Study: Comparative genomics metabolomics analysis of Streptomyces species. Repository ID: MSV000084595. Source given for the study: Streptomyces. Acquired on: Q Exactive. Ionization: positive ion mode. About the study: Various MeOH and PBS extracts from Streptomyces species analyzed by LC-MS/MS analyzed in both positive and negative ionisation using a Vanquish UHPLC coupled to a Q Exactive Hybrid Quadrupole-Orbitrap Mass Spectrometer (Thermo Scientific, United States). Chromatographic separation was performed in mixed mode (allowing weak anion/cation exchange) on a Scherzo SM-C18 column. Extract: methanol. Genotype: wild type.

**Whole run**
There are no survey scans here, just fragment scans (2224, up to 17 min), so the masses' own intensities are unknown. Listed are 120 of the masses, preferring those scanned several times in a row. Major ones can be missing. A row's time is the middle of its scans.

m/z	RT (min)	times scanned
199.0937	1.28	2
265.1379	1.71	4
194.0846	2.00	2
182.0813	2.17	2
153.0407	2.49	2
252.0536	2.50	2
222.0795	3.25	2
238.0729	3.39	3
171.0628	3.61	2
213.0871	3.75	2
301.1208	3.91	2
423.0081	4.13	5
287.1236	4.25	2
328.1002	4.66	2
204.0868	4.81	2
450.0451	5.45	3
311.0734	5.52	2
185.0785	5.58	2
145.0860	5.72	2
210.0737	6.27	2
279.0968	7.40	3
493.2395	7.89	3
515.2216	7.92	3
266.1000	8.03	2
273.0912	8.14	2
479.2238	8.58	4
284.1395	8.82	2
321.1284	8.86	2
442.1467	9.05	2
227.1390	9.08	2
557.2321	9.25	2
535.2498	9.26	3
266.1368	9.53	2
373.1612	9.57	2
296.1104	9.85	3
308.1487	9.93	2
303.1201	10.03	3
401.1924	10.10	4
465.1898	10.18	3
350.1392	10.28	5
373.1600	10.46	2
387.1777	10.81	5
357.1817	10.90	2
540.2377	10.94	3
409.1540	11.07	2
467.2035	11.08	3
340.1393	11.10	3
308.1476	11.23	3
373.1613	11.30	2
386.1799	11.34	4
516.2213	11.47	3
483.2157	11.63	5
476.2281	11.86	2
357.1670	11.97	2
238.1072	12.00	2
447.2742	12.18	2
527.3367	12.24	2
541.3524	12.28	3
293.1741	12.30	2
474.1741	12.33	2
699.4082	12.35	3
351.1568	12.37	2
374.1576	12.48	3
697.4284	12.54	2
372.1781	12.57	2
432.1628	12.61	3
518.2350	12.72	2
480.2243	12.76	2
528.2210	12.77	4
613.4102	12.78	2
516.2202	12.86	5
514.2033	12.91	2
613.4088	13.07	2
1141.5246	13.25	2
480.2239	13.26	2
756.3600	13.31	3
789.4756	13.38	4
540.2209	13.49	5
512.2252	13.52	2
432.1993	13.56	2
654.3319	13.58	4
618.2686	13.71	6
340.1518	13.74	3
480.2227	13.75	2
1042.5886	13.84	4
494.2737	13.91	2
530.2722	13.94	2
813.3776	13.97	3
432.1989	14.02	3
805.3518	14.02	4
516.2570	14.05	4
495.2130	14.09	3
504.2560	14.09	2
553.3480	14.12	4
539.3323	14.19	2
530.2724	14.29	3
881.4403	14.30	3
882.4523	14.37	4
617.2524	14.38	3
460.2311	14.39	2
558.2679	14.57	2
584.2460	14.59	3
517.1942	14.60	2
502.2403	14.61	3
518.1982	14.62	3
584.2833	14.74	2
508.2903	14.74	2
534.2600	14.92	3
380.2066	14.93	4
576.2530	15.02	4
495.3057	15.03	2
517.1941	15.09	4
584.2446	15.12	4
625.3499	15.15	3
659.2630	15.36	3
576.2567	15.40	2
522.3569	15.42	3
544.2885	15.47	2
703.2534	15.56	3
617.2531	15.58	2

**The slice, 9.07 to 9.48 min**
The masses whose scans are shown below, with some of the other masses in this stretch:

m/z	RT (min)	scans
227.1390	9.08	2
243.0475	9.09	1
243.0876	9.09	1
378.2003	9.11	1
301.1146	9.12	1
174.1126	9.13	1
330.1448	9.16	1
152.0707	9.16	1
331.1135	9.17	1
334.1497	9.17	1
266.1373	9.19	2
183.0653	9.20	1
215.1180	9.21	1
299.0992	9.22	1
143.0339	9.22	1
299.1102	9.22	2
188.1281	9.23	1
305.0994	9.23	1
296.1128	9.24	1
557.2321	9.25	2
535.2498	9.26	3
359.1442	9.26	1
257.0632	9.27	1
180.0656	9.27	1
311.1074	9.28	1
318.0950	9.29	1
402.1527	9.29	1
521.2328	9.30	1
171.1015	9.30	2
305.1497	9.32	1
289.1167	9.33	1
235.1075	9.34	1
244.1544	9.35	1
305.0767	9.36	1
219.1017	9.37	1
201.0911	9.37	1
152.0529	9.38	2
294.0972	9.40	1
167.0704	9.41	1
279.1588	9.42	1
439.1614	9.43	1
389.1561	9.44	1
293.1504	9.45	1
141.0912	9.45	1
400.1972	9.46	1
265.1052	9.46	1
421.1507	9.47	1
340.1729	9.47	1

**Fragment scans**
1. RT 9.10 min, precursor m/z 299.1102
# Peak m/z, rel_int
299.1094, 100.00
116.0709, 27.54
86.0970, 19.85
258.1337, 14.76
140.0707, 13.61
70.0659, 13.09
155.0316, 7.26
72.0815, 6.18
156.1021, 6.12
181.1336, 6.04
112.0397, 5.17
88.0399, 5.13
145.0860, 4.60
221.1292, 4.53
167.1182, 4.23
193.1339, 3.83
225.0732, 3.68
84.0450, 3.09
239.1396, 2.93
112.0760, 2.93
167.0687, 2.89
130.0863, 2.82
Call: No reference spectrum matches. No formula scored well. Neutral losses: C5H8O4 to 167.0687. Low-mass fragments fit 167.1182 C9H15N2O+, 156.1021 C8H14NO2+, 145.0860 C7H13O3+, 140.0707 C7H10NO2+, 130.0863 C6H12NO2+, 116.0709 C5H10NO2+, 112.0760 C6H10NO+, 112.0397 C5H6NO2+, 88.0399 C3H6NO2+, 86.0970 C5H12N+, 84.0450 C4H6NO+, 72.0815 C4H10N+. Often a marker: 86.0970 (leucine or isoleucine immonium); isomers are possible.

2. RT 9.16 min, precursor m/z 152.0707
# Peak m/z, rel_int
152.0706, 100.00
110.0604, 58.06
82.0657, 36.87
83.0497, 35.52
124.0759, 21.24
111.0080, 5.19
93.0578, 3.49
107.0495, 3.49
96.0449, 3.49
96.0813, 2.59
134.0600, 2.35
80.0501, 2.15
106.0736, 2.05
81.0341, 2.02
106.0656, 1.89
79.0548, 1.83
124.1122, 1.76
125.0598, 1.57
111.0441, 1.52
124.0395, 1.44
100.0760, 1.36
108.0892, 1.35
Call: Composition C8H10NO2+; not identified further. (p = 1.00).
Peak formulas, by exact mass: 82.0657: C5H8N+ (C3H2O2 lost); 83.0497: C5H7O+ (C3H3NO lost); 96.0449: C5H6NO+ (C3H4O lost); 96.0813: C6H10N+ (C2O2 lost); 107.0495: C7H7O+ (CH3NO lost); 110.0604: C6H8NO+ (C2H2O lost); 124.0759: C7H10NO+ (CO lost); 134.0600: C8H8NO+ (H2O lost); 152.0706: C8H10NO2+ precursor

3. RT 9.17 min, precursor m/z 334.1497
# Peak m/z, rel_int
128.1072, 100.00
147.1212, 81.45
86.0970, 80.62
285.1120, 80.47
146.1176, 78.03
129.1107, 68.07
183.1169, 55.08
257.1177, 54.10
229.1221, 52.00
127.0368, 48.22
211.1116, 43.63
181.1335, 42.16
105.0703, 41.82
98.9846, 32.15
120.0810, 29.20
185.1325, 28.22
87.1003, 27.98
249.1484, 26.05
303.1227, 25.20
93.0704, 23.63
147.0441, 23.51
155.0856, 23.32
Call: Ion formula probably C14H24NO8+.

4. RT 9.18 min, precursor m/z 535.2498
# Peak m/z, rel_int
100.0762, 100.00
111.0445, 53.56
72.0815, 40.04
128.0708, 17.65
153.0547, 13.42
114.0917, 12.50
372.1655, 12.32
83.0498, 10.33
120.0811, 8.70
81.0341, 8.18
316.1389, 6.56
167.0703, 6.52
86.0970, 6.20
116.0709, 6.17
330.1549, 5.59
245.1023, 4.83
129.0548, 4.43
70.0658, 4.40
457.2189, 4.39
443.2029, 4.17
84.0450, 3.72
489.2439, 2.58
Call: Ion C23H39N2O12+; neutral C23H38N2O12, RDBE 6; structure open.
Peak formulas, by exact mass: 70.0658: C4H8N+; 72.0815: C4H10N+; 81.0341: C5H5O+; 83.0498: C5H7O+; 86.0970: C5H12N+; 100.0762: C5H10NO+; 111.0445: C6H7O2+; 114.0917: C6H12NO+; 116.0709: C5H10NO2+; 120.0811: C8H10N+; 128.0708: C6H10NO2+; 129.0548: C6H9O3+; 153.0547: C8H9O3+; 167.0703: C9H11O3+; 245.1023: C11H17O6+; 316.1389: C14H22NO7+; 330.1549: C15H24NO7+; 372.1655: C17H26NO8+; 443.2029: C20H31N2O9+ (C3H8O3 lost); 457.2189: C21H33N2O9+ (C2H6O3 lost)

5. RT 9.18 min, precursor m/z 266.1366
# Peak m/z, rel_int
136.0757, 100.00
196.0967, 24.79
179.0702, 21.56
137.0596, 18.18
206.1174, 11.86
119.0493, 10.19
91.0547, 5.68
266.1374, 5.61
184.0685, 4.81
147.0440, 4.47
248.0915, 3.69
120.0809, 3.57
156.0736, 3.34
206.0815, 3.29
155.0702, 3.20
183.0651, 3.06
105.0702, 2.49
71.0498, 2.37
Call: Ion C12H21NNaO4+, likely [M+Na]+ of C12H21NO4; structure open. (p = 0.87). Class: Carboxylic acids and derivatives. A better scan would help confirm this.
Peak formulas, by exact mass: 91.0547: C7H7+; 119.0493: C8H7O+; 136.0757: C8H10NO+; 137.0596: C8H9O2+; 147.0440: C9H7O2+; 179.0702: C10H11O3+; 196.0967: C10H14NO3+; 206.1174: C12H16NO2+; 266.1374: C12H21NNaO4+ precursor

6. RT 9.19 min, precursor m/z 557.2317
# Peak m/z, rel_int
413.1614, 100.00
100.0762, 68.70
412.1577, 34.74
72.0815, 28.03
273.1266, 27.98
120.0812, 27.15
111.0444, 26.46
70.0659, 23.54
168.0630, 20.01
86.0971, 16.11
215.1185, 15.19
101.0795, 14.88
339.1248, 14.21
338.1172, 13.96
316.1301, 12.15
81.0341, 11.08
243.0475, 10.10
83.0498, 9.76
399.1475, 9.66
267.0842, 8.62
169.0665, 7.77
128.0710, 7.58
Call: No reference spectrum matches. Candidate ion formulas, none certain: C29H37N2O7S+, score 0.13. Low-mass fragments fit 128.0710 C6H10NO2+, 120.0812 C8H10N+, 111.0444 C6H7O2+, 100.0762 C5H10NO+, 86.0971 C5H12N+, 83.0498 C5H7O+, 81.0341 C5H5O+. Often a marker: 120.0812 (phenylalanine immonium), 86.0971 (leucine or isoleucine immonium); isomers are possible.

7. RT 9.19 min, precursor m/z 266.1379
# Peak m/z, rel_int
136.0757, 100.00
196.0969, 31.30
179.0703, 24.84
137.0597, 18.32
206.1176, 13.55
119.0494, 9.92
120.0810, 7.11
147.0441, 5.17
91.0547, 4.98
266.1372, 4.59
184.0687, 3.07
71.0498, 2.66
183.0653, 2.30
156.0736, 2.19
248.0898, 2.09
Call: Level 3: related to the [M+H]+ ion of 3-hydroxypentanoyl tyrosine, CCC(O)CC(=O)NC(Cc1ccc(O)cc1)C(=O)O, with -O (-15.9949 Da). So [M+H]+ of C14H19NO4. Likely change: one oxygen fewer (a deoxy form).
Peak formulas, by exact mass: 71.0498: C4H7O+; 91.0547: C7H7+; 119.0494: C8H7O+; 120.0810: C8H10N+; 136.0757: C8H10NO+; 137.0597: C8H9O2+; 147.0441: C9H7O2+; 179.0703: C10H11O3+ (C4H9NO lost); 196.0969: C10H14NO3+ (C4H6O lost); 206.1176: C12H16NO2+ (C2H4O2 lost); 266.1372: C14H20NO4+ precursor

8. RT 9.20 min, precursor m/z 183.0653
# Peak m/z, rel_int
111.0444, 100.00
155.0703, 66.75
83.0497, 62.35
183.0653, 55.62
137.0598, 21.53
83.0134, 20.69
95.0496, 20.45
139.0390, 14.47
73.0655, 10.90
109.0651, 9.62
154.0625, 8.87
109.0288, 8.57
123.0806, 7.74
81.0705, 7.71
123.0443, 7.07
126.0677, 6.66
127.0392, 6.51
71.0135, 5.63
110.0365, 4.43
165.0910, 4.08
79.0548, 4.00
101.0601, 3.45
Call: Ion C9H11O4+, likely [M+H]+ of C9H10O4; structure open. (p = 0.93).
Peak formulas, by exact mass: 71.0135: C3H3O2+; 79.0548: C6H7+; 81.0705: C6H9+; 83.0134: C4H3O2+; 83.0497: C5H7O+; 95.0496: C6H7O+ (C3H4O3 lost); 109.0288: C6H5O2+ (C3H6O2 lost); 109.0651: C7H9O+ (C2H2O3 lost); 111.0444: C6H7O2+ (C3H4O2 lost); 123.0443: C7H7O2+ (C2H4O2 lost); 127.0392: C6H7O3+ (C3H4O lost); 137.0598: C8H9O2+ (CH2O2 lost); 139.0390: C7H7O3+ (C2H4O lost); 155.0703: C8H11O3+ (CO lost); 183.0653: C9H11O4+ precursor

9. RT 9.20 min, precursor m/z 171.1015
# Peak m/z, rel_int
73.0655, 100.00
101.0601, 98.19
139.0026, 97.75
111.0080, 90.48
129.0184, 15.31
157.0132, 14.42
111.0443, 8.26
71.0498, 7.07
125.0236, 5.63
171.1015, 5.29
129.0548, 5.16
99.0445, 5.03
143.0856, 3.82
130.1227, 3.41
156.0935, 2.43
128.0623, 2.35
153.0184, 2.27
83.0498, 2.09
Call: Composition C9H15O3+; not identified further. Much of the strong signal is not assigned to this ion.

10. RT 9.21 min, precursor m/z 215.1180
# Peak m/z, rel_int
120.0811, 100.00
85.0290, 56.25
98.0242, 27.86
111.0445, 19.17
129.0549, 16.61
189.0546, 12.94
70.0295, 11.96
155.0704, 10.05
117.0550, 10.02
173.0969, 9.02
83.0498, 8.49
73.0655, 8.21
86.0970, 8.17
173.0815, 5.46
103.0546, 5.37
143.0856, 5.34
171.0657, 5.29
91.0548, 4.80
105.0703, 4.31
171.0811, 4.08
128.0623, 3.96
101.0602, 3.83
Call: Ion formula probably C13H15N2O+. Much of the strong signal is not assigned to this ion.

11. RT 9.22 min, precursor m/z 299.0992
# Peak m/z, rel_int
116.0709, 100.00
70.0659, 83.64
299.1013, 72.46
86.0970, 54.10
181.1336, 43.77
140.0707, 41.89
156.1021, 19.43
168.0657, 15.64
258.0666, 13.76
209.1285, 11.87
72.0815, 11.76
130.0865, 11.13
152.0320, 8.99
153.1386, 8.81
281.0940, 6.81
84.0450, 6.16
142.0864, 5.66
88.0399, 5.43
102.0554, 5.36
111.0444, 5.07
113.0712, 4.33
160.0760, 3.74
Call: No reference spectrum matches. No formula scored well. Low-mass fragments fit 168.0657 C8H10NO3+, 156.1021 C8H14NO2+, 142.0864 C7H12NO2+, 140.0707 C7H10NO2+, 130.0865 C6H12NO2+, 116.0709 C5H10NO2+, 111.0444 C6H7O2+, 102.0554 C4H8NO2+, 88.0399 C3H6NO2+, 86.0970 C5H12N+, 84.0450 C4H6NO+. Often a marker: 86.0970 (leucine or isoleucine immonium); isomers are possible.

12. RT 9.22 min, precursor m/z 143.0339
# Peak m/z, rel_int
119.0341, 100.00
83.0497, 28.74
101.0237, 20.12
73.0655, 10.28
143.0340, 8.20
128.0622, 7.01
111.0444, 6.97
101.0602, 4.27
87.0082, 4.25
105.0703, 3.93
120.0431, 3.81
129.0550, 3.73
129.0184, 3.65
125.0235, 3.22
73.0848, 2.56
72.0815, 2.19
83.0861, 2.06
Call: Composition C6H7O4+; not identified further.

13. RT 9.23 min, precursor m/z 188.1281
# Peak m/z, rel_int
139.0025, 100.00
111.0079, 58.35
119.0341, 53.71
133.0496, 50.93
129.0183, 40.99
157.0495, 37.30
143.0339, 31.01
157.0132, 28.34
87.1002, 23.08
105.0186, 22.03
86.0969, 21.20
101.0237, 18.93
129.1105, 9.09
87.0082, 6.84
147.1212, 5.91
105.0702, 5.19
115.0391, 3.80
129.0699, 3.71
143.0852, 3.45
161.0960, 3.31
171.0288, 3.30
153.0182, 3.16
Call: Ion C9H18NO3+, likely [M+H]+ of C9H17NO3; structure open. Much of the strong signal is not assigned to this ion.

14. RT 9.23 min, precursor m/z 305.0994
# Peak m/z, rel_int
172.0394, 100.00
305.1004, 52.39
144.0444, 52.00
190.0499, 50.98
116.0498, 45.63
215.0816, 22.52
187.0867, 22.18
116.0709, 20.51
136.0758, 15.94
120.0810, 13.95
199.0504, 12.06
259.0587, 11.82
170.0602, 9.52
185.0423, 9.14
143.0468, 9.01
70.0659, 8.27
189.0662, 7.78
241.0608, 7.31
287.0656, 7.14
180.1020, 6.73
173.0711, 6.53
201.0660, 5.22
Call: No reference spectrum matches. No formula scored well. Neutral losses: C2H6O to 259.0587. Low-mass fragments fit 136.0758 C8H10NO+, 120.0810 C8H10N+, 116.0709 C5H10NO2+, 116.0498 C8H6N+. Often a marker: 136.0758 (tyrosine immonium); isomers are possible.

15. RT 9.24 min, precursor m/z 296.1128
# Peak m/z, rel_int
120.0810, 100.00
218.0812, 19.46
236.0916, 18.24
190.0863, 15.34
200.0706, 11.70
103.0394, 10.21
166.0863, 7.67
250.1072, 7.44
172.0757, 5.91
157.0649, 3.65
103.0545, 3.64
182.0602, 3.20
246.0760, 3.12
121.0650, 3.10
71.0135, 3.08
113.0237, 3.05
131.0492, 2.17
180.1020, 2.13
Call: Ion C14H18NO6+, likely [M+H]+ of C14H17NO6; structure open. (p = 0.86). Class: Carboxylic acids and derivatives. A better scan would help confirm this.
Peak formulas, by exact mass: 103.0394: C4H7O3+; 120.0810: C8H10N+; 166.0863: C9H12NO2+; 172.0757: C11H10NO+; 190.0863: C11H12NO2+; 200.0706: C12H10NO2+; 218.0812: C12H12NO3+ (C2H6O3 lost); 236.0916: C12H14NO4+ (C2H4O2 lost); 250.1072: C13H16NO4+ (CH2O2 lost)

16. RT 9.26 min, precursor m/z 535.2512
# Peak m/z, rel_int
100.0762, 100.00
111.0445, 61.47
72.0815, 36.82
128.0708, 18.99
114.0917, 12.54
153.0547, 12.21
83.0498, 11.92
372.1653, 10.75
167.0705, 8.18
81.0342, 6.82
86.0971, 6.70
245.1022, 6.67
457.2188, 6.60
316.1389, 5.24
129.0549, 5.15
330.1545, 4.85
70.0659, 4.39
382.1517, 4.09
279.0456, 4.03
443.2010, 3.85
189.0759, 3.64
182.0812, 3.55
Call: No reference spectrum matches. No formula scored well. Low-mass fragments fit 153.0547 C8H9O3+, 129.0549 C6H9O3+, 128.0708 C6H10NO2+, 114.0917 C6H12NO+, 111.0445 C6H7O2+, 100.0762 C5H10NO+, 86.0971 C5H12N+, 83.0498 C5H7O+, 81.0342 C5H5O+.

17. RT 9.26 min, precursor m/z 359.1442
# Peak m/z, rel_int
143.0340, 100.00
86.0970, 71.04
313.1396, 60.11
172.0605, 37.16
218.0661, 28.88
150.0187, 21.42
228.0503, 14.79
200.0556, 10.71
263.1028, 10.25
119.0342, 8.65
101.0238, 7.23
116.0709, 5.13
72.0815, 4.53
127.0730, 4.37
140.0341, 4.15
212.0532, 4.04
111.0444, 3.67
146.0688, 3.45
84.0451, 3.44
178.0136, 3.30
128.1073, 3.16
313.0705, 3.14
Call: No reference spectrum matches. Candidate ion formulas, none certain: C15H23N2O8+, score 0.52. Top candidate: [M+H]+ of C15H22N2O8. If C15H23N2O8+: assigned product ions: 313.1396 C14H21N2O6+, 263.1028 C13H15N2O4+, 228.0503 C9H10NO6+, 218.0661 C8H12NO6+, 200.0556 C8H10NO5+, 172.0605 C7H10NO4+, 150.0187 C7H4NO3+, 143.0340 C6H7O4+, 140.0341 C6H6NO3+, 119.0342 C4H7O4+, 116.0709 C5H10NO2+, 101.0238 C4H5O3+, 86.0970 C5H12N+, 72.0815 C4H10N+. Neutral losses: CH2O2 to 313.1396.

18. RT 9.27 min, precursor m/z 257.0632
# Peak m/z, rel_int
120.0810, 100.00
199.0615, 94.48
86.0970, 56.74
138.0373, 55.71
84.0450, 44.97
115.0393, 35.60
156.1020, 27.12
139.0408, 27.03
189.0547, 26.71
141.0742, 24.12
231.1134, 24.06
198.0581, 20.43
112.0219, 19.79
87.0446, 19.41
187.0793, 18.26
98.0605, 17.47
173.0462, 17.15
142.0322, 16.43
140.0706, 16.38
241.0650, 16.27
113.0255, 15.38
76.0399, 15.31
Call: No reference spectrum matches. No formula scored well. Low-mass fragments fit 115.0393 C5H7O3+, 98.0605 C5H8NO+, 87.0446 C4H7O2+, 84.0450 C4H6NO+, 76.0399 C2H6NO2+. Often a marker: 84.0450 (glutamate or glutamine fragment); isomers are possible.

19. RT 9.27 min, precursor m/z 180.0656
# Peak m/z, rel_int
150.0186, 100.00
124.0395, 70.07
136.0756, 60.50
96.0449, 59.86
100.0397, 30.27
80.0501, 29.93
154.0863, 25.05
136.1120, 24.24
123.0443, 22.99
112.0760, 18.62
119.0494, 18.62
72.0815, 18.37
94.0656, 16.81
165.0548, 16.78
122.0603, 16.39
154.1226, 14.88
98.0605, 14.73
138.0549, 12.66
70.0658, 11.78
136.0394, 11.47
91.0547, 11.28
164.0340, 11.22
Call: Composition C9H10NO3+; not identified further. (p = 0.99).
Peak formulas, by exact mass: 80.0501: C5H6N+; 91.0547: C7H7+ (C2H3NO3 lost); 94.0656: C6H8N+ (C3H2O3 lost); 96.0449: C5H6NO+ (C4H4O2 lost); 98.0605: C5H8NO+ (C4H2O2 lost); 100.0397: C4H6NO2+ (C5H4O lost); 119.0494: C8H7O+ (CH3NO2 lost); 122.0603: C7H8NO+ (C2H2O2 lost); 123.0443: C7H7O2+ (C2H3NO lost); 124.0395: C6H6NO2+ (C3H4O lost); 136.0394: C7H6NO2+ (C2H4O lost); 136.0756: C8H10NO+ (CO2 lost); 138.0549: C7H8NO2+ (C2H2O lost); 150.0186: C7H4NO3+ (C2H6 lost); 164.0340: C8H6NO3+ (CH4 lost)

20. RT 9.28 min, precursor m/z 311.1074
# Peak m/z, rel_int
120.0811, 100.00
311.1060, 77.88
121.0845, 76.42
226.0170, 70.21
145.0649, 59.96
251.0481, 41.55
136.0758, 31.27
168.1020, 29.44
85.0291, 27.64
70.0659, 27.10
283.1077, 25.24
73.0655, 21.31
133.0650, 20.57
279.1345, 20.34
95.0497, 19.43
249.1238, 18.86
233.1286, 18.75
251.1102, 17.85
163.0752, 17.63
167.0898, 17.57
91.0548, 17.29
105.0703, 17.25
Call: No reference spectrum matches. No formula scored well. Low-mass fragments fit 136.0758 C8H10NO+, 120.0811 C8H10N+, 105.0703 C8H9+, 95.0497 C6H7O+, 91.0548 C7H7+, 85.0291 C4H5O2+, 73.0655 C4H9O+. Often a marker: 136.0758 (tyrosine immonium), 120.0811 (phenylalanine immonium), 91.0548 (benzyl or tropylium); isomers are possible.

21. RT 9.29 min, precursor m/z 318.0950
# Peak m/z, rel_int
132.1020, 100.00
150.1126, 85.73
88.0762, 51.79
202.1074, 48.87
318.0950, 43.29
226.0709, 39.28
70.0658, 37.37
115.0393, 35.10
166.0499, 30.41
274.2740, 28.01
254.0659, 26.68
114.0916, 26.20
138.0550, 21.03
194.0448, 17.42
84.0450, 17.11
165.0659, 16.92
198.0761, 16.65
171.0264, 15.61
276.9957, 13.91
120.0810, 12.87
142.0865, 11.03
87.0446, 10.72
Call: Elutes with scan 15, and the two masses fit one molecule, C14H17NO6, as [M+H]+ there and [M+Na]+ here. That would make the ion C14H17NNaO6+.
Peak formulas, by exact mass: 70.0658: C4H8N+; 84.0450: C4H6NO+; 87.0446: C4H7O2+; 88.0762: C4H10NO+; 114.0916: C6H12NO+; 115.0393: C5H7O3+; 120.0810: C8H10N+; 132.1020: C6H14NO2+; 138.0550: C7H8NO2+; 142.0865: C7H12NO2+; 166.0499: C8H8NO3+; 171.0264: C5H8NaO5+; 194.0448: C9H8NO4+; 198.0761: C9H12NO4+; 226.0709: C10H12NO5+ (C4H5NaO lost); 254.0659: C11H12NO6+ (C3H5Na lost); 318.0950: C14H17NNaO6+ precursor

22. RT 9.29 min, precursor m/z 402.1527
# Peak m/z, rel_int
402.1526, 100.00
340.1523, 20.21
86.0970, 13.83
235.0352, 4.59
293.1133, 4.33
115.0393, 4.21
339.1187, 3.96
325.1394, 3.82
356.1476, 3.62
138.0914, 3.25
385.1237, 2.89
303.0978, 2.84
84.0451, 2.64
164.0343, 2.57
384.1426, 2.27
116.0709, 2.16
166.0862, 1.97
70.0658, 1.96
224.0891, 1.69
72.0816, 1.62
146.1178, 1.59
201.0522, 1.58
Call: Ion formula probably C19H25NNaO7+. (p = 0.58).
Peak formulas, by exact mass: 70.0658: C4H8N+; 72.0816: C4H10N+; 84.0451: C4H6NO+; 86.0970: C5H12N+; 115.0393: C5H7O3+; 116.0709: C5H10NO2+; 138.0914: C8H12NO+; 146.1178: C7H16NO2+; 164.0343: C8H6NO3+; 166.0862: C9H12NO2+; 201.0522: C10H10NaO3+; 224.0891: C9H15NNaO4+; 340.1523: C18H23NNaO4+ (CH2O3 lost); 356.1476: C18H23NNaO5+ (CH2O2 lost); 384.1426: C19H23NNaO6+ (H2O lost); 402.1526: C19H25NNaO7+ precursor

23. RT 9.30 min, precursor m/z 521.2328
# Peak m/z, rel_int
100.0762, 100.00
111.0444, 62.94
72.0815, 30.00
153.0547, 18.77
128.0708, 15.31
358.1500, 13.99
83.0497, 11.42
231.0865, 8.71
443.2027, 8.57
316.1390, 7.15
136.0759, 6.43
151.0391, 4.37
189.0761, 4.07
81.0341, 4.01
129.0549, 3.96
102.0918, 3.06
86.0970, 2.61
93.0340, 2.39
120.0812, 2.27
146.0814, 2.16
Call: Ion C22H37N2O12+, likely [M+H]+ of C22H36N2O12; structure open. (p = 0.81). Class: Carboxylic acids and derivatives.
Peak formulas, by exact mass: 72.0815: C4H10N+; 81.0341: C5H5O+; 83.0497: C5H7O+; 100.0762: C5H10NO+; 111.0444: C6H7O2+; 128.0708: C6H10NO2+; 136.0759: C8H10NO+; 151.0391: C8H7O3+; 153.0547: C8H9O3+; 189.0761: C8H13O5+; 231.0865: C10H15O6+; 316.1390: C14H22NO7+; 358.1500: C16H24NO8+; 443.2027: C20H31N2O9+ (C2H6O3 lost)

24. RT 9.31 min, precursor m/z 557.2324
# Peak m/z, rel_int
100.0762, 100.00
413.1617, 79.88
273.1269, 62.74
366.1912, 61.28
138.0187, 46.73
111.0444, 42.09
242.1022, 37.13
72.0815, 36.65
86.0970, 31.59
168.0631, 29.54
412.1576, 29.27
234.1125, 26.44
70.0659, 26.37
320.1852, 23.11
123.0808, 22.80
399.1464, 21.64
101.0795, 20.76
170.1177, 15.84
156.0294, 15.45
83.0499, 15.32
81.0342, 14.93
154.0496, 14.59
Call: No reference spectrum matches. No formula scored well. Low-mass fragments fit 170.1177 C9H16NO2+, 156.0294 C6H6NO4+, 123.0808 C8H11O+, 111.0444 C6H7O2+, 100.0762 C5H10NO+, 86.0970 C5H12N+, 83.0499 C5H7O+, 81.0342 C5H5O+, 72.0815 C4H10N+. Often a marker: 86.0970 (leucine or isoleucine immonium); isomers are possible.

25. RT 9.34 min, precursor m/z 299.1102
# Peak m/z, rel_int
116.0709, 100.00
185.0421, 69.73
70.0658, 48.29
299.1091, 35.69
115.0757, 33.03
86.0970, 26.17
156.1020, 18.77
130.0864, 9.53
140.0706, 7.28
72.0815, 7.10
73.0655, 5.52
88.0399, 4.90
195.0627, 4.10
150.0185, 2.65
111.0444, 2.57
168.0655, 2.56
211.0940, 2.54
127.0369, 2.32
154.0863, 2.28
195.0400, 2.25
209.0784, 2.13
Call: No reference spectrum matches. No formula scored well. Low-mass fragments fit 156.1020 C8H14NO2+, 140.0706 C7H10NO2+, 130.0864 C6H12NO2+, 116.0709 C5H10NO2+, 115.0757 C6H11O2+, 86.0970 C5H12N+, 73.0655 C4H9O+, 72.0815 C4H10N+, 70.0658 C4H8N+. Often a marker: 86.0970 (leucine or isoleucine immonium), 70.0658 (proline immonium); isomers are possible.

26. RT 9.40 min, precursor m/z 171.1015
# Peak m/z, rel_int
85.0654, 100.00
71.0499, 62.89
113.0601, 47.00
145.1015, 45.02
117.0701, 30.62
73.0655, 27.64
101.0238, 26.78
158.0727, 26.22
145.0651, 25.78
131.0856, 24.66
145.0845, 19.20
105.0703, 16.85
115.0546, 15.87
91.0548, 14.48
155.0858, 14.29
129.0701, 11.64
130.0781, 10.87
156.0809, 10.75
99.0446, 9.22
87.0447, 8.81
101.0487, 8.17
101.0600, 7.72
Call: Composition C9H15O3+; not identified further. (p = 0.99).
Peak formulas, by exact mass: 71.0499: C4H7O+; 73.0655: C4H9O+ (C5H6O2 lost); 85.0654: C5H9O+ (C4H6O2 lost); 87.0447: C4H7O2+ (C5H8O lost); 91.0548: C7H7+; 99.0446: C5H7O2+ (C4H8O lost); 101.0238: C4H5O3+ (C5H10 lost); 101.0600: C5H9O2+ (C4H6O lost); 105.0703: C8H9+; 113.0601: C6H9O2+ (C3H6O lost); 117.0701: C9H9+ (3 H2O lost)

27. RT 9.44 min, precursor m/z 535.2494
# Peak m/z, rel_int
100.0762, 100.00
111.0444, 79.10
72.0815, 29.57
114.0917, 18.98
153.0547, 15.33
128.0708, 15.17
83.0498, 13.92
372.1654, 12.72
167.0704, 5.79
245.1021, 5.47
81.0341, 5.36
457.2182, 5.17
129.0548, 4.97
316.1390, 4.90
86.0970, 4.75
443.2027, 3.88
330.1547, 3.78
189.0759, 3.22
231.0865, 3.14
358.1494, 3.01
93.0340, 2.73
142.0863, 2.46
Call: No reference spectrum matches. Candidate ion formulas, none certain: C23H39N2O12+, score 0.85. Top candidate: [M+H]+ of C23H38N2O12. If C23H39N2O12+: assigned product ions: 457.2182 C21H33N2O9+, 372.1654 C17H26NO8+, 316.1390 C14H22NO7+, 245.1021 C11H17O6+, 167.0704 C9H11O3+, 153.0547 C8H9O3+, 129.0548 C6H9O3+, 128.0708 C6H10NO2+, 114.0917 C6H12NO+, 111.0444 C6H7O2+, 100.0762 C5H10NO+, 86.0970 C5H12N+, 83.0498 C5H7O+, 81.0341 C5H5O+, 72.0815 C4H10N+.

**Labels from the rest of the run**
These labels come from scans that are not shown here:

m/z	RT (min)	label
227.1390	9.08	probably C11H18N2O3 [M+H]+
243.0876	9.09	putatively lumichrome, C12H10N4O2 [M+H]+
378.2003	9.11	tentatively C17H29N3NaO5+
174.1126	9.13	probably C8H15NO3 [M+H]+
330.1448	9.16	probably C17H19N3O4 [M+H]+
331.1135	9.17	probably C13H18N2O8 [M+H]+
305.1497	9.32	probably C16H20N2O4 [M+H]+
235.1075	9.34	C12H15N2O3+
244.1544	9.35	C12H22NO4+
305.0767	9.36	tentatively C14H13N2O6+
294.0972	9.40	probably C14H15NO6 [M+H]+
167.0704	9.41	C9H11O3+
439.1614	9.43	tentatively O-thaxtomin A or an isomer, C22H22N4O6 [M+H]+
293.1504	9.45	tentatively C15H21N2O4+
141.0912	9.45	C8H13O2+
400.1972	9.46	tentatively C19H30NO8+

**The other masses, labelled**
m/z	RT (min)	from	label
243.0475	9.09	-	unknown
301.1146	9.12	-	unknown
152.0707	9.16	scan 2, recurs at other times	C8H10NO2+ (perhaps background, or a peak's tail)
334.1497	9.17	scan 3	tentatively C14H24NO8+
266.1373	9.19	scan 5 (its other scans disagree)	probably C12H21NO4 [M+Na]+
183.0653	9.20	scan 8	probably C9H10O4 [M+H]+
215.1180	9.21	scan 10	tentatively C13H15N2O+ (the spectrum may be mixed)
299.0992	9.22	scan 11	unknown
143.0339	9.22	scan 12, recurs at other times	probably C6H7O4+ (perhaps background, or a peak's tail)
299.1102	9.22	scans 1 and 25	unknown
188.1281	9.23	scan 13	probably C9H17NO3 [M+H]+ (the spectrum may be mixed)
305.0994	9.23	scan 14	unknown
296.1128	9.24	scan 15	probably C14H17NO6 [M+H]+
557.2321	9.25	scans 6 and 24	unknown
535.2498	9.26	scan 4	C23H39N2O12+
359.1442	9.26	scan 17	unknown
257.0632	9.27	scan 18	unknown
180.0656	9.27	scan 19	C9H10NO3+
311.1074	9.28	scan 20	unknown
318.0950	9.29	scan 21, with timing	probably [M+Na]+ of the molecule that gives 296.1128 (C14H17NO6)
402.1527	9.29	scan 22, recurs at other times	tentatively C19H25NNaO7+ (perhaps background, or a peak's tail)
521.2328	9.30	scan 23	probably C22H36N2O12 [M+H]+
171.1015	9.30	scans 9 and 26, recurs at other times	probably C9H15O3+ (the spectrum may be mixed) (perhaps background, or a peak's tail)
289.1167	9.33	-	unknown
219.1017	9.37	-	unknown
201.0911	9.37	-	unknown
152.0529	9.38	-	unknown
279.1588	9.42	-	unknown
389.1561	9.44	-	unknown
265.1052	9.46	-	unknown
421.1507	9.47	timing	probably [M+H-H2O]+ of the molecule that gives 439.1614 (tentatively O-thaxtomin A or an isomer)
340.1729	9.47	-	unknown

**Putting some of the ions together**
- At 9.24 min, 2 masses probably come from one molecule, C14H17NO6: 296.1128 [M+H]+ and 318.0950 [M+Na]+.
- At 9.43 min, 2 masses probably come from one molecule, tentatively O-thaxtomin A or an isomer (C22H22N4O6): 439.1614 [M+H]+ and 421.1507 [M+H-H2O]+.